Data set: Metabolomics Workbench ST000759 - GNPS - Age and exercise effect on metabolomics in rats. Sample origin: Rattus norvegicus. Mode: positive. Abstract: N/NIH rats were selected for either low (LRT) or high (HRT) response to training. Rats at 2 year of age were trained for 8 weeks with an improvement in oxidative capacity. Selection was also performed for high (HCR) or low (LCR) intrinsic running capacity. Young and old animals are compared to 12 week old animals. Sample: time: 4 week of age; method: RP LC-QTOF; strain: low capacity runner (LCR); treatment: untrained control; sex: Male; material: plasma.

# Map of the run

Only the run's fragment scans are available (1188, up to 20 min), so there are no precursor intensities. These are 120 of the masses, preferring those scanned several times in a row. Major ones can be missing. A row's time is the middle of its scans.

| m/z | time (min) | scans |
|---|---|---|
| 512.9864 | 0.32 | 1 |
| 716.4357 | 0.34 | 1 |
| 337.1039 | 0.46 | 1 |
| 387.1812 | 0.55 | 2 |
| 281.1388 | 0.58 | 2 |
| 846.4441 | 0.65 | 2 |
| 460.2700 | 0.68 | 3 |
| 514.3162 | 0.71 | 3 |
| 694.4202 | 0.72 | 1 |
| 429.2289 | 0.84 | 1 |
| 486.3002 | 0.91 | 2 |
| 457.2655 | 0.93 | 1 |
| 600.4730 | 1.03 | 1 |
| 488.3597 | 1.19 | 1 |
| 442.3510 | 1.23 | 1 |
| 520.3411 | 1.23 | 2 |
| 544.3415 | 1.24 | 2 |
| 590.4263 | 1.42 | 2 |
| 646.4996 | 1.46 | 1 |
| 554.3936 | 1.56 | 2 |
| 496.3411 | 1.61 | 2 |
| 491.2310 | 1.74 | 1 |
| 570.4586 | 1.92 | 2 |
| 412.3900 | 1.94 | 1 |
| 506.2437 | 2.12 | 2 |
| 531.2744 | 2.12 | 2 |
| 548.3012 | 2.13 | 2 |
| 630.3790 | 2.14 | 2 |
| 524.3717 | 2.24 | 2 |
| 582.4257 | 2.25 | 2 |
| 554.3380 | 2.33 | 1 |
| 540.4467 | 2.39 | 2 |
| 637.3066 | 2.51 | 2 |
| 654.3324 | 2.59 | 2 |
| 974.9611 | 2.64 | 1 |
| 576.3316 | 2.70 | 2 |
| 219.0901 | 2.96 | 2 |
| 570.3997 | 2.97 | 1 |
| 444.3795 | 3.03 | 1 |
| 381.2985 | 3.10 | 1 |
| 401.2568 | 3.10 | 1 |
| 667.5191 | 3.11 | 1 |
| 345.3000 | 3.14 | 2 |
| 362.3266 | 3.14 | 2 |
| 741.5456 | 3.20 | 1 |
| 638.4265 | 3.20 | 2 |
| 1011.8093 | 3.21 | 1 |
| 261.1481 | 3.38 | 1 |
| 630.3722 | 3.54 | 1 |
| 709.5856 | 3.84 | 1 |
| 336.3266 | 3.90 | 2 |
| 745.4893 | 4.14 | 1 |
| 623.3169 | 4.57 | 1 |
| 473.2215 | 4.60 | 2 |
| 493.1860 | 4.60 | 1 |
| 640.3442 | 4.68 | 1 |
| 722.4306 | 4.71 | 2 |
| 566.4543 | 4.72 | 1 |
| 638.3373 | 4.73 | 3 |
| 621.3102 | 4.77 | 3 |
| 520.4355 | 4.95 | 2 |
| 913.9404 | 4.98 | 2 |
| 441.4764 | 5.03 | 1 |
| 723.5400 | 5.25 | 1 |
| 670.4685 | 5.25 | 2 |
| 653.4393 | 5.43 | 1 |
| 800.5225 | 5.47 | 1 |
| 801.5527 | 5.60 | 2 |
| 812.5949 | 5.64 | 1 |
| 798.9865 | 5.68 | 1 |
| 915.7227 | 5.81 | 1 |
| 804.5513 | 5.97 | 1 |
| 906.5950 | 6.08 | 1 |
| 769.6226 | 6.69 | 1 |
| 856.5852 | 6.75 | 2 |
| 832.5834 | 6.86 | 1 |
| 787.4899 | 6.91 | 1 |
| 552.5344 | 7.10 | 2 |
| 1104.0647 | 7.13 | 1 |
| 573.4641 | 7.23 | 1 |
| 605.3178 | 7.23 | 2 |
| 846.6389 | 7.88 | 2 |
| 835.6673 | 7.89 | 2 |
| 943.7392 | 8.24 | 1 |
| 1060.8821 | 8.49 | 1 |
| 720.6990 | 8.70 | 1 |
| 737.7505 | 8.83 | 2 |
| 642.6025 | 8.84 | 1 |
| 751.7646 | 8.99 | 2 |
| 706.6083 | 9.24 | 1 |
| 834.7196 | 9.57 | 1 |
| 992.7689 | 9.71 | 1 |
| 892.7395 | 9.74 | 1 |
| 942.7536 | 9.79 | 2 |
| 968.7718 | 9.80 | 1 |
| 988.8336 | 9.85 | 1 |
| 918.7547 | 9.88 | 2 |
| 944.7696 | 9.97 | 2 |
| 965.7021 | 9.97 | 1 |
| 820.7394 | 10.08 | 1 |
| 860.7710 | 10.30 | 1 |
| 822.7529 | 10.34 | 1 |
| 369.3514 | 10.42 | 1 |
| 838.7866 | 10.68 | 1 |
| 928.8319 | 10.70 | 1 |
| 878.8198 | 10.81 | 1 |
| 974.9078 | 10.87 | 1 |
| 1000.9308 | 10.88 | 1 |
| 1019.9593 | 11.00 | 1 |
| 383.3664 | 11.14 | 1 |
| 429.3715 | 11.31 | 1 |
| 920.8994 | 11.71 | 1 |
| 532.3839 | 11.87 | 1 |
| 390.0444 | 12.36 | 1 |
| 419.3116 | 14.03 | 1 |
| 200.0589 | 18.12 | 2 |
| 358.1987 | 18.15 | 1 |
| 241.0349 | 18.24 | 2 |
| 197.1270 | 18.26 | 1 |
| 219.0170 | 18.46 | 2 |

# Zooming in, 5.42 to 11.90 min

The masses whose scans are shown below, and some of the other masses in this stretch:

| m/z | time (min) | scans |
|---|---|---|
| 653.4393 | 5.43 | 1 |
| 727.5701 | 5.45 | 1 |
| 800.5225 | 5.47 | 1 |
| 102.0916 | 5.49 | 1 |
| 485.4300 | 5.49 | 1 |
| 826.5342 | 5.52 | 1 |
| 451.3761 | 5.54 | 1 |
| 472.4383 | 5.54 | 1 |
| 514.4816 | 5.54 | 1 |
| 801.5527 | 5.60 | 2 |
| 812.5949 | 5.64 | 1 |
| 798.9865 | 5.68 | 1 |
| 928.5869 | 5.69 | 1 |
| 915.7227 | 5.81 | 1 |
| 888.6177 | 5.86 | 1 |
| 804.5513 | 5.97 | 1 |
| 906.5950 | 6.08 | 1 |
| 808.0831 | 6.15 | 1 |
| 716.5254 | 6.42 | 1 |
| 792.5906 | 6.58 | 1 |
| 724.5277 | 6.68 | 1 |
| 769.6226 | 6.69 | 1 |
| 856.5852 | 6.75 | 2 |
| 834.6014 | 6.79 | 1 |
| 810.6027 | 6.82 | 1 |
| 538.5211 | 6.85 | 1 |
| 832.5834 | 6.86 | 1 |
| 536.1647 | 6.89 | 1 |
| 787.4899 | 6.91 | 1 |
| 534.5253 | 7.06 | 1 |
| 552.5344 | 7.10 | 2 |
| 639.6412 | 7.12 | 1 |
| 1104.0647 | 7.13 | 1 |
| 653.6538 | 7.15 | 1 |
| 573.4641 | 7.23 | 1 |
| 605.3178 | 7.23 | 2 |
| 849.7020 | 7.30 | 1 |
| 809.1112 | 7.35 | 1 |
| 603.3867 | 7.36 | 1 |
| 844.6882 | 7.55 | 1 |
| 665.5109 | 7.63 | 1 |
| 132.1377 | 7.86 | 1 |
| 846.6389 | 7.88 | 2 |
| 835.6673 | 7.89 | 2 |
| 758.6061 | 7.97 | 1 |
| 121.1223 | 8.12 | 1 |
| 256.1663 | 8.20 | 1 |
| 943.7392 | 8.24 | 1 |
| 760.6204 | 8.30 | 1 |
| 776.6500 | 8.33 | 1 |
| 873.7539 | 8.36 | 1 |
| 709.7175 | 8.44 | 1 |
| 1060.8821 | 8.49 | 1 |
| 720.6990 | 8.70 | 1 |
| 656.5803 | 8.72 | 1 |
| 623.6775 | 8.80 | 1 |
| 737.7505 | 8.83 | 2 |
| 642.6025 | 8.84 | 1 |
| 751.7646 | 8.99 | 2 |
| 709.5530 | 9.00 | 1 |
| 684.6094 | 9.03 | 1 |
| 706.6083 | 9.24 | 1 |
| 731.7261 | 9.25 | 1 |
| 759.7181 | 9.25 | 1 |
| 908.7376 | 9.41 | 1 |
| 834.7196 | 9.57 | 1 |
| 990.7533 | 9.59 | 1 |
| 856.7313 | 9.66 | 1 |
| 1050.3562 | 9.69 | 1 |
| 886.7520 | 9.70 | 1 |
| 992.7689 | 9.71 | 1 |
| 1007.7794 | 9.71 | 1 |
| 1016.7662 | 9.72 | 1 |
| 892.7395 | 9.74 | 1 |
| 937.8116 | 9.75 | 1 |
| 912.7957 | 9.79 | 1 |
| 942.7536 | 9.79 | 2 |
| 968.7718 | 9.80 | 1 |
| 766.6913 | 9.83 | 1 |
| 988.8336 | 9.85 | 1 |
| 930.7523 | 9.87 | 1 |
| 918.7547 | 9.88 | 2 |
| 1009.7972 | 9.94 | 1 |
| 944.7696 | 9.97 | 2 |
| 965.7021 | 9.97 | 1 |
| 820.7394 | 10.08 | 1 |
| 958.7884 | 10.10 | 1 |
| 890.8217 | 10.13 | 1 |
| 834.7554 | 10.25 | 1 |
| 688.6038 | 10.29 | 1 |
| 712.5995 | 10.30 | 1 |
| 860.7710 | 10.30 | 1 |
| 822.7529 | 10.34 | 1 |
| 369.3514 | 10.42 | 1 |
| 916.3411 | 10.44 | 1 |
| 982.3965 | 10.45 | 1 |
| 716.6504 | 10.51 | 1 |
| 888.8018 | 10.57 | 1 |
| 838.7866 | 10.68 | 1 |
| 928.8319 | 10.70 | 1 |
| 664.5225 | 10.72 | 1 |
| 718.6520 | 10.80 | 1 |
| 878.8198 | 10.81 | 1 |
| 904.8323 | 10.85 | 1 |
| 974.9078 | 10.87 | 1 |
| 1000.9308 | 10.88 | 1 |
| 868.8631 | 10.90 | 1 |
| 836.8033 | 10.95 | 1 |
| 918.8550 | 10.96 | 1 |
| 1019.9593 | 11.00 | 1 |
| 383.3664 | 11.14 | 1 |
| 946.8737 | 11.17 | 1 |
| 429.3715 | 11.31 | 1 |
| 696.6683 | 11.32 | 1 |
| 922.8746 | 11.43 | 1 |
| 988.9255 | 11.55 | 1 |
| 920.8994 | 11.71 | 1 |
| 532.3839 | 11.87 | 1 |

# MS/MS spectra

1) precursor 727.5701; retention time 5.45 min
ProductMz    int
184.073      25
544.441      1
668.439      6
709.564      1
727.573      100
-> Likely formula C41H79N2O6P ([M+H]+, ion C41H80N2O6P+). Confidence 0.82.
Assigned peaks: 727.573 = C41H80N2O6P+ precursor; 709.564 = C41H78N2O5P+; 184.073 = C5H15NO4P+

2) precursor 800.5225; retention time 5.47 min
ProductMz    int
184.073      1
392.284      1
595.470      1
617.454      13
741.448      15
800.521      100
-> A weak lead: PC 36:6, C44H76NO8P, [M+Na]+. Confidence 0.60.
Assigned peaks: 800.521 = C44H76NNaO8P+ precursor; 741.448 = C41H67NaO8P+

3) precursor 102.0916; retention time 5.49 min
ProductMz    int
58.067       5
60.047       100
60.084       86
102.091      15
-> Best ion formula, uncertain: C5H12NO+.

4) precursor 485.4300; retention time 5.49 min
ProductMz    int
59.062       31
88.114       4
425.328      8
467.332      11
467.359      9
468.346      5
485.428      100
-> Best ion formula, uncertain: C28H57N2O4+. This ion alone may not settle the call.

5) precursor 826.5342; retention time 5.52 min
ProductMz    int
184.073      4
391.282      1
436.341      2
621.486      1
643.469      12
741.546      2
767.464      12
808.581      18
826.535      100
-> Composition C46H78NNaO8P+; not identified further. Confidence 0.99. Class: Glycerophospholipids.
Assigned peaks: 826.535 = C46H78NNaO8P+ precursor; 767.464 = C43H69NaO8P+; 391.282 = C22H40NaO4+

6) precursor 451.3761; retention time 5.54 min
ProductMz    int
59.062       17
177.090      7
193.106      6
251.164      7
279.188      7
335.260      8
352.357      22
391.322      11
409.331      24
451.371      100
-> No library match. No confident formula. Losses from the precursor: C3H6 to 409.331.

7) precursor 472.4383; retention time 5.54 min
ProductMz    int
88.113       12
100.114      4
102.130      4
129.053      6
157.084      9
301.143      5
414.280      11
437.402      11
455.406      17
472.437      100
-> Best ion formula, uncertain: C28H58NO4+. A better scan would help confirm this.

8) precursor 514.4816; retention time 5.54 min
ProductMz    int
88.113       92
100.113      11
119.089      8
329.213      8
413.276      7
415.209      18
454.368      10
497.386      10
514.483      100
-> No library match. Ranked ion formulas (unconfirmed): C31H64NO4+, score 0.24. By mass alone: 100.113 C6H14N+, 88.113 C5H14N+.

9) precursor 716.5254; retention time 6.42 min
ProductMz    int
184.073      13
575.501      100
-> Composition C39H75NO8P+; not identified further. A better scan would help confirm this. Confidence 0.94.
Assigned peaks: 575.501 = C37H67O4+; 184.073 = C5H15NO4P+

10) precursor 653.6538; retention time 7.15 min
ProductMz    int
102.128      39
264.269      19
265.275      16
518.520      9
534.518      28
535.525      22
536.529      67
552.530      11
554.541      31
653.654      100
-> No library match. Ranked ion formulas (unconfirmed): C41H85N2O3+, score 0.43. By mass alone: 102.128 C6H16N+.

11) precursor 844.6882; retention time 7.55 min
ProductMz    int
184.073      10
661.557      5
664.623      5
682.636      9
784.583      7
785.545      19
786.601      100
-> Composition C48H94NO10+; not identified further. A better scan would help confirm this.

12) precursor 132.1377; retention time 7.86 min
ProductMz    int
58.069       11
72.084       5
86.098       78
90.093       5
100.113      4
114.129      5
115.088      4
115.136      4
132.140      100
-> Composition C7H18NO+; not identified further. A better scan would help confirm this.

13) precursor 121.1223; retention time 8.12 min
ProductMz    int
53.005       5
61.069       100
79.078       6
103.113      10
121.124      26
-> Best ion formula, uncertain: C6H17O2+. Much of the strong signal is not assigned to this ion.

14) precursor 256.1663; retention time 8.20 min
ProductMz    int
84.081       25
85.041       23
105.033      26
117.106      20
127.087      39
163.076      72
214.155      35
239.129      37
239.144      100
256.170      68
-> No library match. No confident formula. Losses from the precursor: C2H2O to 214.155. By mass alone: 84.081 C5H10N+. Commonly read as 84.081 (lysine or pipecolate immonium), though other structures fit.

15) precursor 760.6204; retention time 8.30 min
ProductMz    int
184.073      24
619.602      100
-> Composition C43H87NO7P+; not identified further. Confidence 0.96.
Assigned peaks: 619.602 = C41H79O3+; 184.073 = C5H15NO4P+

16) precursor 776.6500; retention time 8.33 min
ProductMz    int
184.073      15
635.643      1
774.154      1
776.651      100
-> [M+H]+ of PC O-36:0, C44H90NO7P (rule-based lipid annotation).
Assigned peaks: 776.651 = C44H91NO7P+ precursor; 184.073 = C5H15NO4P+

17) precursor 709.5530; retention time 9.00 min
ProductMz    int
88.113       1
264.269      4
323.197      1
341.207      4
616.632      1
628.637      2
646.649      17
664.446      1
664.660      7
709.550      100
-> Composition C47H74NaO3+; not identified further. This ion alone may not settle the call.

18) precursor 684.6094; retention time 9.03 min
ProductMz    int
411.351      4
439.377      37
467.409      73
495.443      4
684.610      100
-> Likely formula C41H78O6 ([M+NH4]+, ion C41H82NO6+). Confidence 1.00. Class: Glycerolipids.
Assigned peaks: 684.610 = C41H82NO6+ precursor; 495.443 = C31H59O4+; 467.409 = C29H55O4+; 439.377 = C27H51O4+

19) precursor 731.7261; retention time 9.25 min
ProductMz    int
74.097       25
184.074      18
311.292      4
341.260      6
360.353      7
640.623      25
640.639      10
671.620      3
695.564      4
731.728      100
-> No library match. No confident formula. By mass alone: 74.097 C4H12N+.

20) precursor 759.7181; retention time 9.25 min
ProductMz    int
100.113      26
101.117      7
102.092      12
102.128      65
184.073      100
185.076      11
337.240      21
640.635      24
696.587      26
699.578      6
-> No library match. No confident formula. By mass alone: 102.128 C6H16N+, 100.113 C6H14N+.

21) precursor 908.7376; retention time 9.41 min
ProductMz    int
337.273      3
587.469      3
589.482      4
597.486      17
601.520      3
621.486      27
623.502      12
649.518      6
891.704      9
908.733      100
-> Likely formula C57H94O7 ([M+NH4]+, ion C57H98NO7+). Confidence 0.92.
Assigned peaks: 908.733 = C57H98NO7+ precursor; 891.704 = C57H95O7+; 649.518 = C43H69O4+; 623.502 = C41H67O4+; 621.486 = C41H65O4+; 601.520 = C39H69O4+; 597.486 = C39H65O4+; 589.482 = C37H65O5+; 587.469 = C37H63O5+; 337.273 = C21H37O3+

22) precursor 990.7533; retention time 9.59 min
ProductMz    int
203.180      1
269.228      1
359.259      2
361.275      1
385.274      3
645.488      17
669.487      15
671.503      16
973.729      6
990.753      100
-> Likely formula C65H96O6 ([M+NH4]+, ion C65H100NO6+). Confidence 1.00.
Assigned peaks: 990.753 = C65H100NO6+ precursor; 973.729 = C65H97O6+; 671.503 = C45H67O4+; 669.487 = C45H65O4+; 645.488 = C43H65O4+; 385.274 = C25H37O3+; 361.275 = C23H37O3+; 359.259 = C23H35O3+; 269.228 = C20H29+; 203.180 = C15H23+

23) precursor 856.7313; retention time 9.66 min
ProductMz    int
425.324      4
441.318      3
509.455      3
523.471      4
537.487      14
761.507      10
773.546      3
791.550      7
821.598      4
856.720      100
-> Best ion formula, uncertain: C54H96NO6+.

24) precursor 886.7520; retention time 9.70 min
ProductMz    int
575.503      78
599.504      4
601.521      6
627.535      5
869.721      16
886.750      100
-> Best ion formula, uncertain: C55H100NO7+.
Assigned peaks: 886.750 = C55H100NO7+ precursor; 869.721 = C55H97O7+; 627.535 = C41H71O4+; 601.521 = C39H69O4+; 599.504 = C39H67O4+; 575.503 = C37H67O4+

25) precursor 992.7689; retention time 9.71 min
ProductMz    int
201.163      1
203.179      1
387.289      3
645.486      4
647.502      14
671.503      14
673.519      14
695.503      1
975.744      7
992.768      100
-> Level 3: TG 62:14 | C65H98O6 | [M+NH4]+.
Assigned peaks: 992.768 = C65H102NO6+ precursor; 975.744 = C65H99O6+; 695.503 = C47H67O4+; 673.519 = C45H69O4+; 671.503 = C45H67O4+; 647.502 = C43H67O4+; 645.486 = C43H65O4+; 387.289 = C25H39O3+; 203.179 = C15H23+; 201.163 = C15H21+

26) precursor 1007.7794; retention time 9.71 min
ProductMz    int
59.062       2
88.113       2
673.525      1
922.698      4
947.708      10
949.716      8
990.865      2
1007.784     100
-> Composition C65H103N2O6+; not identified further. This ion alone may not settle the call. Confidence 0.96.
Assigned peaks: 1007.784 = C65H103N2O6+ precursor; 949.716 = C62H95NO6+•; 947.708 = C63H95O6+; 922.698 = C60H92NO6+

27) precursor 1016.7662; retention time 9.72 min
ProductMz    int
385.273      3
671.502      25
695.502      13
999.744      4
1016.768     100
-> Likely formula C67H98O6 ([M+NH4]+, ion C67H102NO6+). Confidence 0.99.
Assigned peaks: 1016.768 = C67H102NO6+ precursor; 999.744 = C67H99O6+; 695.502 = C47H67O4+; 671.502 = C45H67O4+; 385.273 = C25H37O3+

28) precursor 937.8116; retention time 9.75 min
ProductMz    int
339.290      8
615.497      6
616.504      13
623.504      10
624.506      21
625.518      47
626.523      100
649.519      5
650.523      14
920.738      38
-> Best ion formula, uncertain: C60H106NO6+. What was isolated is the M+1 isotope of that ion.

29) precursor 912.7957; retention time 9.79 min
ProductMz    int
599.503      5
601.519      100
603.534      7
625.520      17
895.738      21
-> Likely formula C58H102O6 ([M+NH4]+, ion C58H106NO6+). Confidence 0.98. Class: Glycerolipids.
Assigned peaks: 625.520 = C41H69O4+; 603.534 = C39H71O4+; 601.519 = C39H69O4+; 599.503 = C39H67O4+

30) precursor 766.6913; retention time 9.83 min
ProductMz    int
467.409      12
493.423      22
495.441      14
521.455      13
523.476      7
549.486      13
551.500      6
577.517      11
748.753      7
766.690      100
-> Composition C47H92NO6+; not identified further. Confidence 1.00.
Assigned peaks: 766.690 = C47H92NO6+ precursor; 577.517 = C37H69O4+; 549.486 = C35H65O4+; 523.476 = C33H63O4+; 521.455 = C33H61O4+; 495.441 = C31H59O4+; 493.423 = C31H57O4+; 467.409 = C29H55O4+

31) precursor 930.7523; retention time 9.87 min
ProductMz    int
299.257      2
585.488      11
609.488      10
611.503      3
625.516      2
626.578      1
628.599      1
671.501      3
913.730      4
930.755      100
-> [M+NH4]+ of TG 57:10, C60H96O6 (rule-based lipid annotation).
Assigned peaks: 930.755 = C60H100NO6+ precursor; 913.730 = C60H97O6+; 671.501 = C45H67O4+; 626.578 = C46H74+•; 625.516 = C41H69O4+; 611.503 = C40H67O4+; 609.488 = C40H65O4+; 585.488 = C38H65O4+; 299.257 = C18H35O3+

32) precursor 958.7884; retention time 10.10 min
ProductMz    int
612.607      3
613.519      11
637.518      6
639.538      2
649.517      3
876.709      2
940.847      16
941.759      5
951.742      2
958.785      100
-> triacylglycerol; TG 59:10; C62H100O6; [M+NH4]+. Sum composition; the individual chains are not resolved.
Assigned peaks: 958.785 = C62H104NO6+ precursor; 941.759 = C62H101O6+; 876.709 = C56H94NO6+; 649.517 = C43H69O4+; 639.538 = C42H71O4+; 637.518 = C42H69O4+; 613.519 = C40H69O4+

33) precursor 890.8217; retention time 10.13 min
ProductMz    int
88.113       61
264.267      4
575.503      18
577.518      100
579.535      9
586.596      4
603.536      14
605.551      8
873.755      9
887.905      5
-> Composition C56H108NO6+; not identified further. Confidence 1.00. Class: Glycerolipids.
Assigned peaks: 605.551 = C39H73O4+; 603.536 = C39H71O4+; 586.596 = C40H76NO+; 579.535 = C37H71O4+; 577.518 = C37H69O4+; 575.503 = C37H67O4+

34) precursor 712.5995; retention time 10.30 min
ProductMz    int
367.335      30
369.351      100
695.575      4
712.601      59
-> Best ion formula, uncertain: C49H78NO2+. Confidence 0.62.
Assigned peaks: 712.601 = C49H78NO2+ precursor; 695.575 = C49H75O2+; 369.351 = C27H45+; 367.335 = C27H43+

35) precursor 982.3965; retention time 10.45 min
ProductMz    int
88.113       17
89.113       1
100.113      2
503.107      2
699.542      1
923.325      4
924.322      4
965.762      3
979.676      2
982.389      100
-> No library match. No confident formula. Losses from the precursor: C3H9N to 923.325. By mass alone: 88.113 C5H14N+.

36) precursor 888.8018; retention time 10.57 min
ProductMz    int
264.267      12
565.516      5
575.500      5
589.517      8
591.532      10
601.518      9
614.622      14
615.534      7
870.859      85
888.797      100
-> Composition C56H106NO6+; not identified further.

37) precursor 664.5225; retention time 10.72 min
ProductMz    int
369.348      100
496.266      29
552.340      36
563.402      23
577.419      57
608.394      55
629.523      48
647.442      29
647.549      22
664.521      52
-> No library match. No confident formula.

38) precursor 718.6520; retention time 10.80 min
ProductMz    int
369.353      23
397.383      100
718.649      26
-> [M+NH4]+ of C49H80O2; a weak lead is SE 29:1/20:4, CCC=CCC=CCC=CCC=CCCCCCCC(=O)OC1CCC2(C)C(=CCC3C2CCC2(C)C(C(C)CCC(CC)C(C)C)CCC32)C1 or something close to it. Confidence 0.62. Class: Steroids and steroid derivatives.
Assigned peaks: 718.649 = C49H84NO2+ precursor; 397.383 = C29H49+; 369.353 = C27H45+

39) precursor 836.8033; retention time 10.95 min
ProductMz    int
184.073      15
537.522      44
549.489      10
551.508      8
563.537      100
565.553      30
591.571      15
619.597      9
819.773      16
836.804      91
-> Composition C53H106NO5+; not identified further.

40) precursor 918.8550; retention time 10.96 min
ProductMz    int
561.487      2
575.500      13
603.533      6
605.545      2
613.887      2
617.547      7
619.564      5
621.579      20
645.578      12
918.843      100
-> Composition C58H112NO6+; not identified further. A better scan would help confirm this.

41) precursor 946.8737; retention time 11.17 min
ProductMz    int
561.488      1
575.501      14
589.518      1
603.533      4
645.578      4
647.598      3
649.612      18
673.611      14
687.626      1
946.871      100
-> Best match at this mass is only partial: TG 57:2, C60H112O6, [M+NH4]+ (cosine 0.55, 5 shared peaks). No confident formula.

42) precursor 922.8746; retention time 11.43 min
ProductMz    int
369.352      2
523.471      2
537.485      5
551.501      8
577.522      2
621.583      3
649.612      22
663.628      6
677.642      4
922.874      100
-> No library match. No confident formula.

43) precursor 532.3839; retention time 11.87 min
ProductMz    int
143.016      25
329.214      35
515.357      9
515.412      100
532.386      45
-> Best ion formula, uncertain: C28H54NO8+. Much of the strong signal is not assigned to this ion.

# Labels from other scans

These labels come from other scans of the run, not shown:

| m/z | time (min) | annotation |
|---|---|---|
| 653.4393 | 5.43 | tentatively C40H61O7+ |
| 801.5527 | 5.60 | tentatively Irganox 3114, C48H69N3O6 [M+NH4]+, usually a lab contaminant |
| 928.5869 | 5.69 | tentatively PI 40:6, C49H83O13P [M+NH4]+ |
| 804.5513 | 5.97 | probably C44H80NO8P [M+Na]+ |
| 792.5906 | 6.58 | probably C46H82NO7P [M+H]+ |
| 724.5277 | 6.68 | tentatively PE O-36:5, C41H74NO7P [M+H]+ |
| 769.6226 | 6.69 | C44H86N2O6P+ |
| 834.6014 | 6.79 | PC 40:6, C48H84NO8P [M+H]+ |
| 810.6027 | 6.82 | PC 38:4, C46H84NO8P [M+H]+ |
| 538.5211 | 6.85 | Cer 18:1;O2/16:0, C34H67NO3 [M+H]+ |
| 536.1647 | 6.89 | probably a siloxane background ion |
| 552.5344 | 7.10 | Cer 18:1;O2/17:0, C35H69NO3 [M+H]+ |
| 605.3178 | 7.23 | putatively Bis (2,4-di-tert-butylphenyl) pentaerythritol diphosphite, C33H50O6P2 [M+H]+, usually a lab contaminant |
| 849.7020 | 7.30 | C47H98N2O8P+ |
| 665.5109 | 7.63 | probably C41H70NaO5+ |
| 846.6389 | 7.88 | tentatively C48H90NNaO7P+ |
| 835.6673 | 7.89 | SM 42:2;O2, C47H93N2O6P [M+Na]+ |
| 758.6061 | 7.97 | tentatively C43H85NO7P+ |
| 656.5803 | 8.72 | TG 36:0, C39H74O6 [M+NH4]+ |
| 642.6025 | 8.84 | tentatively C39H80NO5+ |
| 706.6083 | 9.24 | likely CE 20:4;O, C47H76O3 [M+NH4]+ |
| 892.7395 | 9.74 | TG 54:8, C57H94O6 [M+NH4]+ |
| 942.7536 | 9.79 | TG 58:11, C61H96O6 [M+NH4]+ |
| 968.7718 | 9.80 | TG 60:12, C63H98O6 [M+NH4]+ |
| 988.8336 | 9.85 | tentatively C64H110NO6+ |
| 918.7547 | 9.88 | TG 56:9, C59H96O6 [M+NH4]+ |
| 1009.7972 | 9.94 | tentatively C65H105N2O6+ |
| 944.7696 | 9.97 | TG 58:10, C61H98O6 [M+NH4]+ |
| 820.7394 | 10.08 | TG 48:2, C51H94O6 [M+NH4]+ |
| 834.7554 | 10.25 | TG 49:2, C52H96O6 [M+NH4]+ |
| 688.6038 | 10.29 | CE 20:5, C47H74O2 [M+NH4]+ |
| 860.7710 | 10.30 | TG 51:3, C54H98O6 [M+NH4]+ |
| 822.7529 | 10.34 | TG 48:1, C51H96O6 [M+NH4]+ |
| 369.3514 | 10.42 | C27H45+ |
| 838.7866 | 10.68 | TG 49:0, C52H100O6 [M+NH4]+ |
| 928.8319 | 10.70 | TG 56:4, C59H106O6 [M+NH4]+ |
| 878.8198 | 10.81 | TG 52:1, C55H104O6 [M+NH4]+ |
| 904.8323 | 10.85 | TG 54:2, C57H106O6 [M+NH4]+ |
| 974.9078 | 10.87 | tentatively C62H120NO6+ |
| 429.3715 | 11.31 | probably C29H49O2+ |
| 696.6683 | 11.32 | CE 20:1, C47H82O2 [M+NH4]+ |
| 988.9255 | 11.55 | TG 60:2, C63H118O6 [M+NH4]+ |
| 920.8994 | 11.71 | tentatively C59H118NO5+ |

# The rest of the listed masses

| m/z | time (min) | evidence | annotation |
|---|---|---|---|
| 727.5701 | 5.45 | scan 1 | probably C41H79N2O6P [M+H]+ |
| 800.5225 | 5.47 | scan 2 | tentatively PC 36:6, C44H76NO8P [M+Na]+ |
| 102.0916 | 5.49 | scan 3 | tentatively C5H12NO+ |
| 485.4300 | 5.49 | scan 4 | tentatively C28H57N2O4+ |
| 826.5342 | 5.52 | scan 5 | C46H78NNaO8P+ |
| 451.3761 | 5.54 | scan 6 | not assigned |
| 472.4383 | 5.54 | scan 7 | tentatively C28H58NO4+ |
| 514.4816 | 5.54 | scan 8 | not assigned |
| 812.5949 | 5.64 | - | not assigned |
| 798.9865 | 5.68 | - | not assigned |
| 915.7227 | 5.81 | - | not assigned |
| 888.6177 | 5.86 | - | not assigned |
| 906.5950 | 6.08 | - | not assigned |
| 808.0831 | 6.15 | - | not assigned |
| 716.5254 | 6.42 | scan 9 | probably C39H75NO8P+ |
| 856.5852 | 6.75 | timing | probably [M+Na]+ of the molecule that gives 834.6014 (PC 40:6) |
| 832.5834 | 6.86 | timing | probably [M+Na]+ of the molecule that gives 810.6027 (PC 38:4) |
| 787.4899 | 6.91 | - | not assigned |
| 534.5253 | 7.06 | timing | probably [M+H-H2O]+ of the molecule that gives 552.5344 (Cer 18:1;O2/17:0) |
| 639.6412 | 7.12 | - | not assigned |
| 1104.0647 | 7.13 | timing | probably [2M+H]+ of the molecule that gives 552.5344 (Cer 18:1;O2/17:0) |
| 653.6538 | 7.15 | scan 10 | not assigned |
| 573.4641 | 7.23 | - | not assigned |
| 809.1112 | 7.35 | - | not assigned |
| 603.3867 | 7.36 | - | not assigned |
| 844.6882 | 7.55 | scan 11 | probably C48H94NO10+ |
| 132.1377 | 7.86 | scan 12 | probably C7H18NO+ |
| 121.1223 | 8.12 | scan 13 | tentatively C6H17O2+ (the spectrum may be mixed) |
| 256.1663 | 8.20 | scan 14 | not assigned |
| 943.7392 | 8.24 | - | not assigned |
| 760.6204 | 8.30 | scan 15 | C43H87NO7P+ |
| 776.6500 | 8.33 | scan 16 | PC O-36:0, C44H90NO7P [M+H]+ |
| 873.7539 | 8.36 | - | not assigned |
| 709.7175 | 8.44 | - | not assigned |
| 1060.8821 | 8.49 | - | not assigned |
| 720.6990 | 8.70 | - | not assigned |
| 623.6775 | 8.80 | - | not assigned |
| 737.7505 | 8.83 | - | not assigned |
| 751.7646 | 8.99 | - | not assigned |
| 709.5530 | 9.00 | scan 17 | probably C47H74NaO3+ |
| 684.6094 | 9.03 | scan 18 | probably C41H78O6 [M+NH4]+ |
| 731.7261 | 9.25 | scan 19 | not assigned |
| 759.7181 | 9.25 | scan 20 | not assigned |
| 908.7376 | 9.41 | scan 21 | probably C57H94O7 [M+NH4]+ |
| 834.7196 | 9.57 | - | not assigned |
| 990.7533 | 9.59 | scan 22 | probably C65H96O6 [M+NH4]+ |
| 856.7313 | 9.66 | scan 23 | perhaps an isotope peak of C54H96NO6+ |
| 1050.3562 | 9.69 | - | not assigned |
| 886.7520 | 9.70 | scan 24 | tentatively C55H100NO7+ |
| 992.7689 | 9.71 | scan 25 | TG 62:14, C65H98O6 [M+NH4]+ |
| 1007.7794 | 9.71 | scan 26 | probably C65H103N2O6+ |
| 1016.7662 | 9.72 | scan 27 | probably C67H98O6 [M+NH4]+ |
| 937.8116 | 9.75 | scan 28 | perhaps an isotope peak of C60H106NO6+ |
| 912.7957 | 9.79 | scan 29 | probably C58H102O6 [M+NH4]+ |
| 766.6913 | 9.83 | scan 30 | C47H92NO6+ |
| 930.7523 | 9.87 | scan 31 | TG 57:10, C60H96O6 [M+NH4]+ |
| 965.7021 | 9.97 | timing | probably [M+K]+ of the molecule that gives 944.7696 (TG 58:10) |
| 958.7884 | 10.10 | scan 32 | TG 59:10, C62H100O6 [M+NH4]+ |
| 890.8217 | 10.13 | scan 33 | C56H108NO6+ |
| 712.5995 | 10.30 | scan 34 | tentatively C49H78NO2+ |
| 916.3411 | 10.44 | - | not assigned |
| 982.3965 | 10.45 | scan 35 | not assigned |
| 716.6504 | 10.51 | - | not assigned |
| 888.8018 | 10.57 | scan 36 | probably C56H106NO6+ |
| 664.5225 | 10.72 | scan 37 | not assigned |
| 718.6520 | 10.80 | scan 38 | tentatively SE 29:1/20:4 or an isomer, C49H80O2 [M+NH4]+ |
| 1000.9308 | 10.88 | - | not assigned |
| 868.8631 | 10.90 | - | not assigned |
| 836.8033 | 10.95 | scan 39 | probably C53H106NO5+ |
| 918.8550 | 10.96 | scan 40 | probably C58H112NO6+ |
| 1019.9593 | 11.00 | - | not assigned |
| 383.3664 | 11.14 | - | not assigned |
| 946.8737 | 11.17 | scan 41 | not assigned |
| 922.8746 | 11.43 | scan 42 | not assigned |
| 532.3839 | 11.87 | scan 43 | tentatively C28H54NO8+ (the spectrum may be mixed) |

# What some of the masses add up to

- At 6.79 min, 2 masses probably come from one molecule, PC 40:6 (C48H84NO8P): 834.6014 [M+H]+ and 856.5852 [M+Na]+.
- At 6.82 min, 2 masses probably come from one molecule, PC 38:4 (C46H84NO8P): 810.6027 [M+H]+ and 832.5834 [M+Na]+.
- At 7.10 min, 3 masses probably come from one molecule, Cer 18:1;O2/17:0 (C35H69NO3): 552.5344 [M+H]+, 534.5253 [M+H-H2O]+ and 1104.0647 [2M+H]+.
- At 9.97 min, 2 masses probably come from one molecule, TG 58:10 (C61H98O6): 944.7696 [M+NH4]+ and 965.7021 [M+K]+.